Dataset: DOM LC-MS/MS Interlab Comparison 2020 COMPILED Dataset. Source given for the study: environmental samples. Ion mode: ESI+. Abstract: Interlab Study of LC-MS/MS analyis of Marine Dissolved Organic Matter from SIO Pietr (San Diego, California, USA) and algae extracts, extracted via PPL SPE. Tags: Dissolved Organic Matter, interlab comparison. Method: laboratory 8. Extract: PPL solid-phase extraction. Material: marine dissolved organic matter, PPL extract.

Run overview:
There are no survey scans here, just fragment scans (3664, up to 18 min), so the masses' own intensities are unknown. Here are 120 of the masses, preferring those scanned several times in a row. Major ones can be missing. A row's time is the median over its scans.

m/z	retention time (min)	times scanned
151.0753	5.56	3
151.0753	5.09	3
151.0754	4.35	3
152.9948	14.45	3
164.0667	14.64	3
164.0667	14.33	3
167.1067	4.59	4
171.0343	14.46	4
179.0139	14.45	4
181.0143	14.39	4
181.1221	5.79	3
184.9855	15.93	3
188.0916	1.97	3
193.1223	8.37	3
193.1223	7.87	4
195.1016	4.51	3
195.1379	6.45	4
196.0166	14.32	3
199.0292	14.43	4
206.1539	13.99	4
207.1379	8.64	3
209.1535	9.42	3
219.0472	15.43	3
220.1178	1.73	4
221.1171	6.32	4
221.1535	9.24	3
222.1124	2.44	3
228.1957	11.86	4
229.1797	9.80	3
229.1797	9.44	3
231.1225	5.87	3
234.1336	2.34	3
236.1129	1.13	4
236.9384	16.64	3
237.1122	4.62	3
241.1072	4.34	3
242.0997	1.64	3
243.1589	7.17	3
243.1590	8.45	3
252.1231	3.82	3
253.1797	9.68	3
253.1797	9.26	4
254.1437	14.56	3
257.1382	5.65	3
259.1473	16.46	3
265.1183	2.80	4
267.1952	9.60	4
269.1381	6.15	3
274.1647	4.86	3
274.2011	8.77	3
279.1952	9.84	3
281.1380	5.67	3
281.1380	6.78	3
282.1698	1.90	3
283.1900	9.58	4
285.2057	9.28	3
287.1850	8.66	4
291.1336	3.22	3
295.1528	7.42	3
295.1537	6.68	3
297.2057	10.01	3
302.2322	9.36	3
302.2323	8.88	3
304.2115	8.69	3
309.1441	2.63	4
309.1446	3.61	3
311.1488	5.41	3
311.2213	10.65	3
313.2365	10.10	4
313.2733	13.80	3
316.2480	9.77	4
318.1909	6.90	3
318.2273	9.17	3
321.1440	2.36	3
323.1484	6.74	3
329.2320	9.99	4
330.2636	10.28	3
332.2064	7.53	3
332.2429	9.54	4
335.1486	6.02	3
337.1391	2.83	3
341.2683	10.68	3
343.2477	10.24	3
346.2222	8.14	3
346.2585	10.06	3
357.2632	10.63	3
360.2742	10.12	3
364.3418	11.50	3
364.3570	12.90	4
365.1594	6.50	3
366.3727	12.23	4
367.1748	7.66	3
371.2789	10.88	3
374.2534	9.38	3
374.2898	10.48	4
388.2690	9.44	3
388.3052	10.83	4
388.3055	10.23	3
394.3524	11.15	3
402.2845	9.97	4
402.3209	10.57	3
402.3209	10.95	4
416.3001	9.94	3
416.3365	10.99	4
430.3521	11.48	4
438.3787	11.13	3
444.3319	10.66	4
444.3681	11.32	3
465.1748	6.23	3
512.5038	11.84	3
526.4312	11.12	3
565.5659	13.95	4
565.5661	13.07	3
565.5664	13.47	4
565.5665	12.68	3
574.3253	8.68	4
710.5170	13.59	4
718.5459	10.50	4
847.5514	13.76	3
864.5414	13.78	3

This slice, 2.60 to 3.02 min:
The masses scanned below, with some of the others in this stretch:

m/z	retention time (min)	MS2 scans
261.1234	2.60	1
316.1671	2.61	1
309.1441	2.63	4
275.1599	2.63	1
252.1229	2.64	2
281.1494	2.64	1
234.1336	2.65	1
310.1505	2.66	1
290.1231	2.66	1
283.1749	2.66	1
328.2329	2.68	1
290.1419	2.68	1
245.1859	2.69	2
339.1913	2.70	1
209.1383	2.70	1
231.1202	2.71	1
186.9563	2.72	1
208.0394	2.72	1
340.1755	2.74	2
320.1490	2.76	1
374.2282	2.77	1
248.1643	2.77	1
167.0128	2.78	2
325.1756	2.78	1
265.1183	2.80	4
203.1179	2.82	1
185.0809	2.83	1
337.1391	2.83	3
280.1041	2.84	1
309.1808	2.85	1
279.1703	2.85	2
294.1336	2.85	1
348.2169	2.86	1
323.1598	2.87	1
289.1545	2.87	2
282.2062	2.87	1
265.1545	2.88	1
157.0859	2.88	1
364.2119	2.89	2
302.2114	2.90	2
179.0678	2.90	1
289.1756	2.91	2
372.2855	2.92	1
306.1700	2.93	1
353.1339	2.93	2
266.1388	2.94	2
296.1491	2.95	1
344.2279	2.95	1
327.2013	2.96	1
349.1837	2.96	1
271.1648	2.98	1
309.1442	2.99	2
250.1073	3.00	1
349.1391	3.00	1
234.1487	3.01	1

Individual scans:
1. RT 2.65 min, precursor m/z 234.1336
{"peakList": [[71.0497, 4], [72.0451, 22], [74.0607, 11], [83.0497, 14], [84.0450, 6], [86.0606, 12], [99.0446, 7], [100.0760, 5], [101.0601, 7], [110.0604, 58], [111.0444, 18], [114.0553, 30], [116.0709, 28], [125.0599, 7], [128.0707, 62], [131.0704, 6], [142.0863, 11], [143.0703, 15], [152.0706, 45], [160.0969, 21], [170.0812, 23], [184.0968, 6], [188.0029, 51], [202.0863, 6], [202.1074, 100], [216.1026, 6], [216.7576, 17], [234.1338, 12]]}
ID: Tentatively N-(4-hydroxy-5,6-dimethoxy-2-methyloxan-3-yl)acetamide, COC1OC(C)C(NC(C)=O)C(O)C1OC or a related isomer (C10H19NO5, [M+H]+). Confidence 0.50.
Peak formulas, by exact mass:
72.0451 C3H6NO+
74.0607 C3H8NO+
83.0497 C5H7O+
84.0450 C4H6NO+
86.0606 C4H8NO+
99.0446 C5H7O2+
100.0760 C5H10NO+
101.0601 C5H9O2+
110.0604 C6H8NO+
111.0444 C6H7O2+
114.0553 C5H8NO2+
116.0709 C5H10NO2+
125.0599 C7H9O2+
128.0707 C6H10NO2+
131.0704 C6H11O3+
142.0863 C7H12NO2+
143.0703 C7H11O3+
152.0706 C8H10NO2+
160.0969 C7H14NO3+
170.0812 C8H12NO3+
184.0968 C9H14NO3+
202.1074 C9H16NO4+
234.1338 C10H20NO5+ precursor

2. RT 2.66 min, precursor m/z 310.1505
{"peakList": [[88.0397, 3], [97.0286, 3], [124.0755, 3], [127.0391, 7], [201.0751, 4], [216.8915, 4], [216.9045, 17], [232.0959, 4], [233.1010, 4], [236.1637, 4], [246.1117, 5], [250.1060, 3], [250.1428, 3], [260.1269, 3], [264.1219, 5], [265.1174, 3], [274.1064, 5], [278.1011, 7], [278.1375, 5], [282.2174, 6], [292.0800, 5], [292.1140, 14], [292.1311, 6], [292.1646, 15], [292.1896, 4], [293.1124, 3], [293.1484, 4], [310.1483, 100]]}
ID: Low-mass fragments fit 124.0755 C7H10NO+, 97.0286 C5H5O2+, 88.0397 C3H6NO2+. No confident formula. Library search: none.

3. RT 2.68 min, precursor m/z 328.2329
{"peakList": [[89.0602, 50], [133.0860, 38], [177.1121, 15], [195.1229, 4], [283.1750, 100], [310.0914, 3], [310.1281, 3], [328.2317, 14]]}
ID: [M+NH4]+ of C14H30O7; best candidate, uncertain: CCOCCOCCOCCOCCOCCOCCO. Confidence 0.62. Class: Organooxygen compounds.
Candidates for C14H30O7 [M+NH4]+, with the chance of each:
62% CCOCCOCCOCCOCCOCCOCCO
38% something else
Peak formulas, by exact mass:
89.0602 C4H9O2+
133.0860 C6H13O3+
177.1121 C8H17O4+
283.1750 C12H27O7+
328.2317 C14H34NO7+ precursor

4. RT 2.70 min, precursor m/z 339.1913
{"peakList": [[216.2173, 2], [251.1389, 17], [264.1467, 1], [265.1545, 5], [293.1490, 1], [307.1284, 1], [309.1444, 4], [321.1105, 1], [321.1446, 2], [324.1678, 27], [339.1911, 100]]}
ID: Ion formula probably C17H27N2O5+. Confidence 0.79.
Peak formulas, by exact mass:
251.1389 C13H19N2O3+
265.1545 C14H21N2O3+
309.1444 C15H21N2O5+
324.1678 C16H24N2O5+•
339.1911 C17H27N2O5+ precursor

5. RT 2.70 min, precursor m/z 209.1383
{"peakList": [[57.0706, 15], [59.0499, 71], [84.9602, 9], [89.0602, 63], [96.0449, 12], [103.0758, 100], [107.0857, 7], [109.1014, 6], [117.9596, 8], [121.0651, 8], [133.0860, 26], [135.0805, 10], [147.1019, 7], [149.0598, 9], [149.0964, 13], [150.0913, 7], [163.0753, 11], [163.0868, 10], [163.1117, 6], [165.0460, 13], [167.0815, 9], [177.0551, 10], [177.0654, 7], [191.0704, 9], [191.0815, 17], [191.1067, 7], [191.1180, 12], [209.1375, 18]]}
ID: Low-mass fragments fit 150.0913 C9H12NO+, 147.1019 C7H15O3+, 133.0860 C6H13O3+, 103.0758 C5H11O2+, 96.0449 C5H6NO+, 89.0602 C4H9O2+. No confident formula. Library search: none.

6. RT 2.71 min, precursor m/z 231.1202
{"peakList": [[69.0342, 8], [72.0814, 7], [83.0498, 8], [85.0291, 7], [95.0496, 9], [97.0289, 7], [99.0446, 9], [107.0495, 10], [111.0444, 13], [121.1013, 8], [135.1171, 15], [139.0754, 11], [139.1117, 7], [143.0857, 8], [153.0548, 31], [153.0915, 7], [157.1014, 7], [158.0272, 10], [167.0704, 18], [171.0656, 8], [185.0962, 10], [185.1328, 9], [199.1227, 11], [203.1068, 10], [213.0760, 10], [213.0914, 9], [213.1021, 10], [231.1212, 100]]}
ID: Low-mass fragments fit 171.0656 C8H11O4+, 157.1014 C12H13+, 143.0857 C11H11+, 121.1013 C9H13+. No confident formula. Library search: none.

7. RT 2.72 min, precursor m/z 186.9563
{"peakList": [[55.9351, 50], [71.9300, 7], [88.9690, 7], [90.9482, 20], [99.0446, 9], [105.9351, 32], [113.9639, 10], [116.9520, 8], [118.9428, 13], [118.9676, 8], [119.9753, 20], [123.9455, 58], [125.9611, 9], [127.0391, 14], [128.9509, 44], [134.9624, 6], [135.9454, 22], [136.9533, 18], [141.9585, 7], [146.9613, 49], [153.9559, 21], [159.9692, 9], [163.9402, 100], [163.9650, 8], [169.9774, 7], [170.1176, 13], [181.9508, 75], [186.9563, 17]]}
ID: Reads as inorganic or metal-containing ion. Confidence 0.80.

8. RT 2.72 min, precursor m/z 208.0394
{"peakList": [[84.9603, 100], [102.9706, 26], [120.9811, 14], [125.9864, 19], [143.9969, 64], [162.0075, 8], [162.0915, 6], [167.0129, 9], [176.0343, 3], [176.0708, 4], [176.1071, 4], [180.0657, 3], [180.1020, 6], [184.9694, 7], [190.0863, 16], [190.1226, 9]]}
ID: Probably not a sample metabolite as such: calcium adduct ion, CaC7H10N3O2+. Confidence 0.80.

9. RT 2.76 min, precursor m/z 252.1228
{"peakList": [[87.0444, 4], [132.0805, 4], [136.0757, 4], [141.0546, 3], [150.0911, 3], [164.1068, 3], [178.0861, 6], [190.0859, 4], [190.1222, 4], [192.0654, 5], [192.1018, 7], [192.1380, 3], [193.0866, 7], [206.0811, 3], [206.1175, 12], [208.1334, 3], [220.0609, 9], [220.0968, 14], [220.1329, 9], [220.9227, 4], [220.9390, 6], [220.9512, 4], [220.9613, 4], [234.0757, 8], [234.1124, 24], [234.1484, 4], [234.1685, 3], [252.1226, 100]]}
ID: Ion C13H18NO4+, likely [M+H]+ of C13H17NO4; structure open. Confidence 0.73.
Peak formulas, by exact mass:
87.0444 C4H7O2+
132.0805 C9H10N+
136.0757 C8H10NO+
141.0546 C7H9O3+
150.0911 C9H12NO+
164.1068 C10H14NO+
178.0861 C10H12NO2+
190.0859 C11H12NO2+
190.1222 C12H16NO+
192.0654 C10H10NO3+
192.1018 C11H14NO2+
193.0866 C11H13O3+
206.0811 C11H12NO3+
206.1175 C12H16NO2+
208.1334 C12H18NO2+
220.0968 C12H14NO3+
234.1124 C13H16NO3+
252.1226 C13H18NO4+ precursor

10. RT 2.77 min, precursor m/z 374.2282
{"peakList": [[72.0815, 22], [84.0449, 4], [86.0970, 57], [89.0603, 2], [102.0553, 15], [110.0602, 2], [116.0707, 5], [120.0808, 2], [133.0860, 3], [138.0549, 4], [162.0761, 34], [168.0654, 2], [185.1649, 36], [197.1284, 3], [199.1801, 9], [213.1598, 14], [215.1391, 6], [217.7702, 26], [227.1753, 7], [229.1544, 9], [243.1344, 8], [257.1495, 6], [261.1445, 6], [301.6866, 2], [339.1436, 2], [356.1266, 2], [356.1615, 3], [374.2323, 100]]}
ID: Low-mass fragments fit 138.0549 C7H8NO2+, 133.0860 C6H13O3+, 116.0707 C5H10NO2+, 102.0553 C4H8NO2+, 86.0970 C5H12N+, 84.0449 C4H6NO+. Formula candidates: C17H32N3O6+, score 0.41. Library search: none.

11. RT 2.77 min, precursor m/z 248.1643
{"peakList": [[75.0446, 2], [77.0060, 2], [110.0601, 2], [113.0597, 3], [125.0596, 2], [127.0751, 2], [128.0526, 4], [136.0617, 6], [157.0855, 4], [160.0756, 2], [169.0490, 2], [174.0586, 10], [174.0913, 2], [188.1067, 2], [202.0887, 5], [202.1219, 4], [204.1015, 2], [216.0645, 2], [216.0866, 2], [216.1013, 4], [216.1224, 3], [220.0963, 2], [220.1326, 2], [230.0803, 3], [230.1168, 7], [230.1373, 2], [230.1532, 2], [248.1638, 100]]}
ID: Ion formula C15H22NO2+; adduct and structure open. A better scan would help confirm this.

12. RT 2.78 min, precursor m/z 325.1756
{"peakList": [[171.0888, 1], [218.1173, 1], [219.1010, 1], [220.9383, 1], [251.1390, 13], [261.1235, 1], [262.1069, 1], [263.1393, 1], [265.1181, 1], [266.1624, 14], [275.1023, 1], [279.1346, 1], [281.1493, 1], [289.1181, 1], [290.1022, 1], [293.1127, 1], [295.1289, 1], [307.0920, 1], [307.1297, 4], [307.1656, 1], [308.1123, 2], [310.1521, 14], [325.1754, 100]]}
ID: Ion C16H25N2O5+, likely [M+H]+ of C16H24N2O5; structure open. Confidence 0.86.
Candidates for C16H24N2O5 [M+H]+, with the chance of each:
15% COC1=C(NC2=CCCCC2)CC(O)(CO)CC1=NCC(=O)O (in silico)
85% something else
Peak formulas, by exact mass:
218.1173 C13H16NO2+
251.1390 C13H19N2O3+
261.1235 C14H17N2O3+
263.1393 C14H19N2O3+
265.1181 C13H17N2O4+
266.1624 C14H22N2O3+•
279.1346 C14H19N2O4+
281.1493 C14H21N2O4+
295.1289 C14H19N2O5+
307.1656 C16H23N2O4+
310.1521 C15H22N2O5+•
325.1754 C16H25N2O5+ precursor

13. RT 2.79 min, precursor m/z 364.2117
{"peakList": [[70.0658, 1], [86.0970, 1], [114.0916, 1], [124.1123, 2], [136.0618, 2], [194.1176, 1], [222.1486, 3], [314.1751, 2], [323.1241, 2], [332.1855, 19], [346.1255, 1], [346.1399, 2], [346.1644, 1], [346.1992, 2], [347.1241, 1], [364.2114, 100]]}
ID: Ion C20H30NO5+, likely [M+H]+ of C20H29NO5; structure open. Confidence 0.79.
Peak formulas, by exact mass:
86.0970 C5H12N+
114.0916 C6H12NO+
124.1123 C8H14N+
194.1176 C11H16NO2+
222.1486 C13H20NO2+
314.1751 C19H24NO3+
332.1855 C19H26NO4+
364.2114 C20H30NO5+ precursor

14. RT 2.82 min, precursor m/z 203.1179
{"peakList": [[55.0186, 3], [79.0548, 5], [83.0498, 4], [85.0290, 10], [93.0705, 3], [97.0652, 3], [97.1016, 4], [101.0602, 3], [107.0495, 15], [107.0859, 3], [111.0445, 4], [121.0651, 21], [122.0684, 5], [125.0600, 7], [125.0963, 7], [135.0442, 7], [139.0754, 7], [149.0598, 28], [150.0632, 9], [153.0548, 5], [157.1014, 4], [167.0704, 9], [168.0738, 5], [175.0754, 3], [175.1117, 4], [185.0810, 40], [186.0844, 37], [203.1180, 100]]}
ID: Ion formula C12H15N2O+; adduct and structure open. Another ion of the same compound would help confirm this.

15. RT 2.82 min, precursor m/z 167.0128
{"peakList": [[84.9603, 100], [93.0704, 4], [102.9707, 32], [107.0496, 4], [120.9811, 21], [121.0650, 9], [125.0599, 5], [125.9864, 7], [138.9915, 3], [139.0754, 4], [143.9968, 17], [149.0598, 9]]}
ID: Reads as inorganic or metal-containing ion. A better scan would help confirm this. Confidence 0.78.

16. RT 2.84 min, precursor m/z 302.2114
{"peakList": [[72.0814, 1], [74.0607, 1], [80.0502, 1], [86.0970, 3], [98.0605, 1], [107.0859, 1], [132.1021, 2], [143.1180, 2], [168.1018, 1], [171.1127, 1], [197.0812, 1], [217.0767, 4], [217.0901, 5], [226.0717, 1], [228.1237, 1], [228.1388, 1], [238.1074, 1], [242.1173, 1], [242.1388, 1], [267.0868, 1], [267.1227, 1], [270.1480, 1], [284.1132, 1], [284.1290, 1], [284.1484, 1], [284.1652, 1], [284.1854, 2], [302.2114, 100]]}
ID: Low-mass fragments fit 132.1021 C6H14NO2+, 107.0859 C8H11+, 98.0605 C5H8NO+, 86.0970 C5H12N+, 74.0607 C3H8NO+, 72.0814 C4H10N+. No confident formula. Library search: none.

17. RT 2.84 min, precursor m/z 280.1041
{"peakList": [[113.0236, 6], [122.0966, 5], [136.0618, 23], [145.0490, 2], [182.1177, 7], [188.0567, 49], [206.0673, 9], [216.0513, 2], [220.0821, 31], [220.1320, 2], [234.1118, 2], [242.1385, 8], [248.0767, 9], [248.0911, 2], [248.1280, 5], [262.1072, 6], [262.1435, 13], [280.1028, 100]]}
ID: Low-mass fragments fit 136.0618 C5H6N5+, 122.0966 C8H12N+, 113.0236 C5H5O3+. No confident formula. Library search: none.

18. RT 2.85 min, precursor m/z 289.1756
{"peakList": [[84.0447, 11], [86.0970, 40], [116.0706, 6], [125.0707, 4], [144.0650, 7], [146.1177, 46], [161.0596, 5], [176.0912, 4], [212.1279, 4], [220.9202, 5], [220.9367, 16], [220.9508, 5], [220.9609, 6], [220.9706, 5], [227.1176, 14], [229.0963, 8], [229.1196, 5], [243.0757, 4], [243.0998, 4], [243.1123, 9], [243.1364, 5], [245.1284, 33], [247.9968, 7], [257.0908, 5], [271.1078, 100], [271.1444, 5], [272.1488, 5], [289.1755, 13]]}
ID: Ion formula probably C13H25N2O5+.

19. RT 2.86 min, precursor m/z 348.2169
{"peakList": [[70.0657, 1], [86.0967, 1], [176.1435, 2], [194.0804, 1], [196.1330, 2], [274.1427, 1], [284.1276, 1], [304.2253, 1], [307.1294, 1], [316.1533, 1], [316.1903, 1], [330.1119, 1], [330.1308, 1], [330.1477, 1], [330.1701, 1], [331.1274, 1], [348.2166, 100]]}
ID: Ion formula probably C20H30NO4+. A better scan would help confirm this.

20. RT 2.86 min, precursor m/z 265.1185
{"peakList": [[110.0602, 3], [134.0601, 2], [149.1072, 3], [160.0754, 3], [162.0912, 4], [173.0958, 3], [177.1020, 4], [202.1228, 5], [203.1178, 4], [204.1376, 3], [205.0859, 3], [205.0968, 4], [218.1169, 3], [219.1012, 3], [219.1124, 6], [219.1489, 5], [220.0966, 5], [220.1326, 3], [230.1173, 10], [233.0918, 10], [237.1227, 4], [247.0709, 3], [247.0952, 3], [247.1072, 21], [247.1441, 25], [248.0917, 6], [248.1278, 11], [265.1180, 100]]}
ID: Ion formula C13H17N2O4+; adduct and structure open. A better scan would help confirm this.

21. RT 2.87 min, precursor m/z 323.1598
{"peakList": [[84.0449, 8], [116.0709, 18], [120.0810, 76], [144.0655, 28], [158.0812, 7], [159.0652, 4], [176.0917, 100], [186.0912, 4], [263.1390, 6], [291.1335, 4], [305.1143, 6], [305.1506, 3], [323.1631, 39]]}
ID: Tentatively COC(=O)CCC(NC(=O)C(N)Cc1ccccc1)C(=O)OC or a related isomer (C16H22N2O5, [M+H]+). Confidence 0.53.
Candidates for C16H22N2O5 [M+H]+, with the chance of each:
42% COC(=O)CCC(NC(=O)C(N)Cc1ccccc1)C(=O)OC
58% something else
Peak formulas, by exact mass:
84.0449 C4H6NO+
116.0709 C5H10NO2+
120.0810 C8H10N+
144.0655 C6H10NO3+
158.0812 C7H12NO3+
159.0652 C7H11O4+
176.0917 C7H14NO4+
263.1390 C14H19N2O3+
323.1631 C16H23N2O5+ precursor

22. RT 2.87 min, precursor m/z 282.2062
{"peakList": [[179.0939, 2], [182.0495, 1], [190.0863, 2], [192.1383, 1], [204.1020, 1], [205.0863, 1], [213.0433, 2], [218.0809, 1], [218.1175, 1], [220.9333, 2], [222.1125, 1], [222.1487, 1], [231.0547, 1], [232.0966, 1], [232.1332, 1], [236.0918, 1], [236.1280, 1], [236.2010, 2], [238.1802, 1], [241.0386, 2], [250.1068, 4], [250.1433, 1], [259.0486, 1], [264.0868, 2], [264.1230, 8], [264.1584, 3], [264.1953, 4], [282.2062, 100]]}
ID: Ion formula probably C16H28NO3+. The call may need more than this one scan.

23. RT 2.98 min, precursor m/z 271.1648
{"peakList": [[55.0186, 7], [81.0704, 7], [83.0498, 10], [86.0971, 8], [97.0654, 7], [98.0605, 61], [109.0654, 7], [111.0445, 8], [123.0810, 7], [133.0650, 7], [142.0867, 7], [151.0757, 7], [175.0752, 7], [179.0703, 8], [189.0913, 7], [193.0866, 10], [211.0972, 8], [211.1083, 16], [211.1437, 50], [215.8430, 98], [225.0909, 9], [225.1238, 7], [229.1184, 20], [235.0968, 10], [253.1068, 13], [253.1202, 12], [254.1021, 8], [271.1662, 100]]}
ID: Ion formula C13H23N2O4+; adduct and structure open. Another ion of the same compound would help confirm this. Confidence 0.96.
Peak formulas, by exact mass:
55.0186 C3H3O+
81.0704 C6H9+
83.0498 C5H7O+
86.0971 C5H12N+
97.0654 C6H9O+
98.0605 C5H8NO+
109.0654 C7H9O+
111.0445 C6H7O2+
123.0810 C8H11O+
133.0650 C9H9O+
142.0867 C7H12NO2+
151.0757 C9H11O2+
175.0752 C11H11O2+
179.0703 C10H11O3+
189.0913 C12H13O2+
193.0866 C11H13O3+
211.0972 C11H15O4+
211.1083 C10H15N2O3+
211.1437 C11H19N2O2+
225.1238 C11H17N2O3+
229.1184 C10H17N2O4+
271.1662 C13H23N2O4+ precursor

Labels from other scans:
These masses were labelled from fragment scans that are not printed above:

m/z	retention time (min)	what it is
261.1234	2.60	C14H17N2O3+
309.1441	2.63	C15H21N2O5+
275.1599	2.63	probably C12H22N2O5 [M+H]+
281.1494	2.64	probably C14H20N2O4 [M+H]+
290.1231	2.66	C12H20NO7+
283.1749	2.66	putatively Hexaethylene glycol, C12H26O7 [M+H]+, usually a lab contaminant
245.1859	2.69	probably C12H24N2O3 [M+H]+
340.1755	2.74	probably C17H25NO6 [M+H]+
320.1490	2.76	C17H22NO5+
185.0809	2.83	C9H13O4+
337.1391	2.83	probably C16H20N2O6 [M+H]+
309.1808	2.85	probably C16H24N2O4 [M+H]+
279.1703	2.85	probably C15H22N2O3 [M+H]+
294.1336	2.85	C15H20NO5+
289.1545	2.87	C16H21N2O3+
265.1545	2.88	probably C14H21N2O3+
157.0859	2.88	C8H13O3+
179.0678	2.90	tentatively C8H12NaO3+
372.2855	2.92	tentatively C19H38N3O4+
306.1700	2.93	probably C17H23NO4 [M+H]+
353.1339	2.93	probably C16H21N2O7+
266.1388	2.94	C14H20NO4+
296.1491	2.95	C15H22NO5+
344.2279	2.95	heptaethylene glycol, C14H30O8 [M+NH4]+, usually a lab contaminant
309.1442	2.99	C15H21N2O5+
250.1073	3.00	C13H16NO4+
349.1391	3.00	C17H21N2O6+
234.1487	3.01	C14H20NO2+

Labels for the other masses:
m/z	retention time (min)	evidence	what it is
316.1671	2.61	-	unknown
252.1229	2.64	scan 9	probably C13H17NO4 [M+H]+
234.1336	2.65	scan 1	tentatively N-(4-hydroxy-5,6-dimethoxy-2-methyloxan-3-yl)acetamide or an isomer, C10H19NO5 [M+H]+
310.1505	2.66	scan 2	unknown
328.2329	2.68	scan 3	tentatively CCOCCOCCOCCOCCOCCOCCO, C14H30O7 [M+NH4]+, usually a lab contaminant
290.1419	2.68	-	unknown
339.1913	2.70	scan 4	tentatively C17H27N2O5+
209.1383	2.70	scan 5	unknown
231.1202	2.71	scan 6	unknown
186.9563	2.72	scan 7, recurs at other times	probably an inorganic or metal-containing ion (perhaps background, or a peak's tail)
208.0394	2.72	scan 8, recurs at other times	probably a calcium adduct ion (perhaps background, or a peak's tail)
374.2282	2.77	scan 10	unknown
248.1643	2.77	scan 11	probably C15H22NO2+
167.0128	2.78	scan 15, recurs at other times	probably an inorganic or metal-containing ion (perhaps background, or a peak's tail)
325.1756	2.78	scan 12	probably C16H24N2O5 [M+H]+
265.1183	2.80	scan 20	probably C13H17N2O4+
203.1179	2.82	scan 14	probably C12H15N2O+
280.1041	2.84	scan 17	unknown
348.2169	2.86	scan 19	tentatively C20H30NO4+
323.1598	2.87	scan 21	tentatively COC(=O)CCC(NC(=O)C(N)Cc1ccccc1)C(=O)OC or an isomer, C16H22N2O5 [M+H]+
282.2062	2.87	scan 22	tentatively C16H28NO3+
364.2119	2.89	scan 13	probably C20H29NO5 [M+H]+
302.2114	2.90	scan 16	unknown
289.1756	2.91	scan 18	tentatively C13H25N2O5+
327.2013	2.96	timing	probably [M+H]+ of the molecule that gives 344.2279 (heptaethylene glycol), usually a lab contaminant
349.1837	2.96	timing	probably [M+Na]+ of the molecule that gives 344.2279 (heptaethylene glycol), usually a lab contaminant
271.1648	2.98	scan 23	probably C13H23N2O4+

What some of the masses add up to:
- At 2.95 min, 3 masses probably come from one molecule, heptaethylene glycol (C14H30O8), usually a lab contaminant: 344.2279 [M+NH4]+, 327.2013 [M+H]+ and 349.1837 [M+Na]+.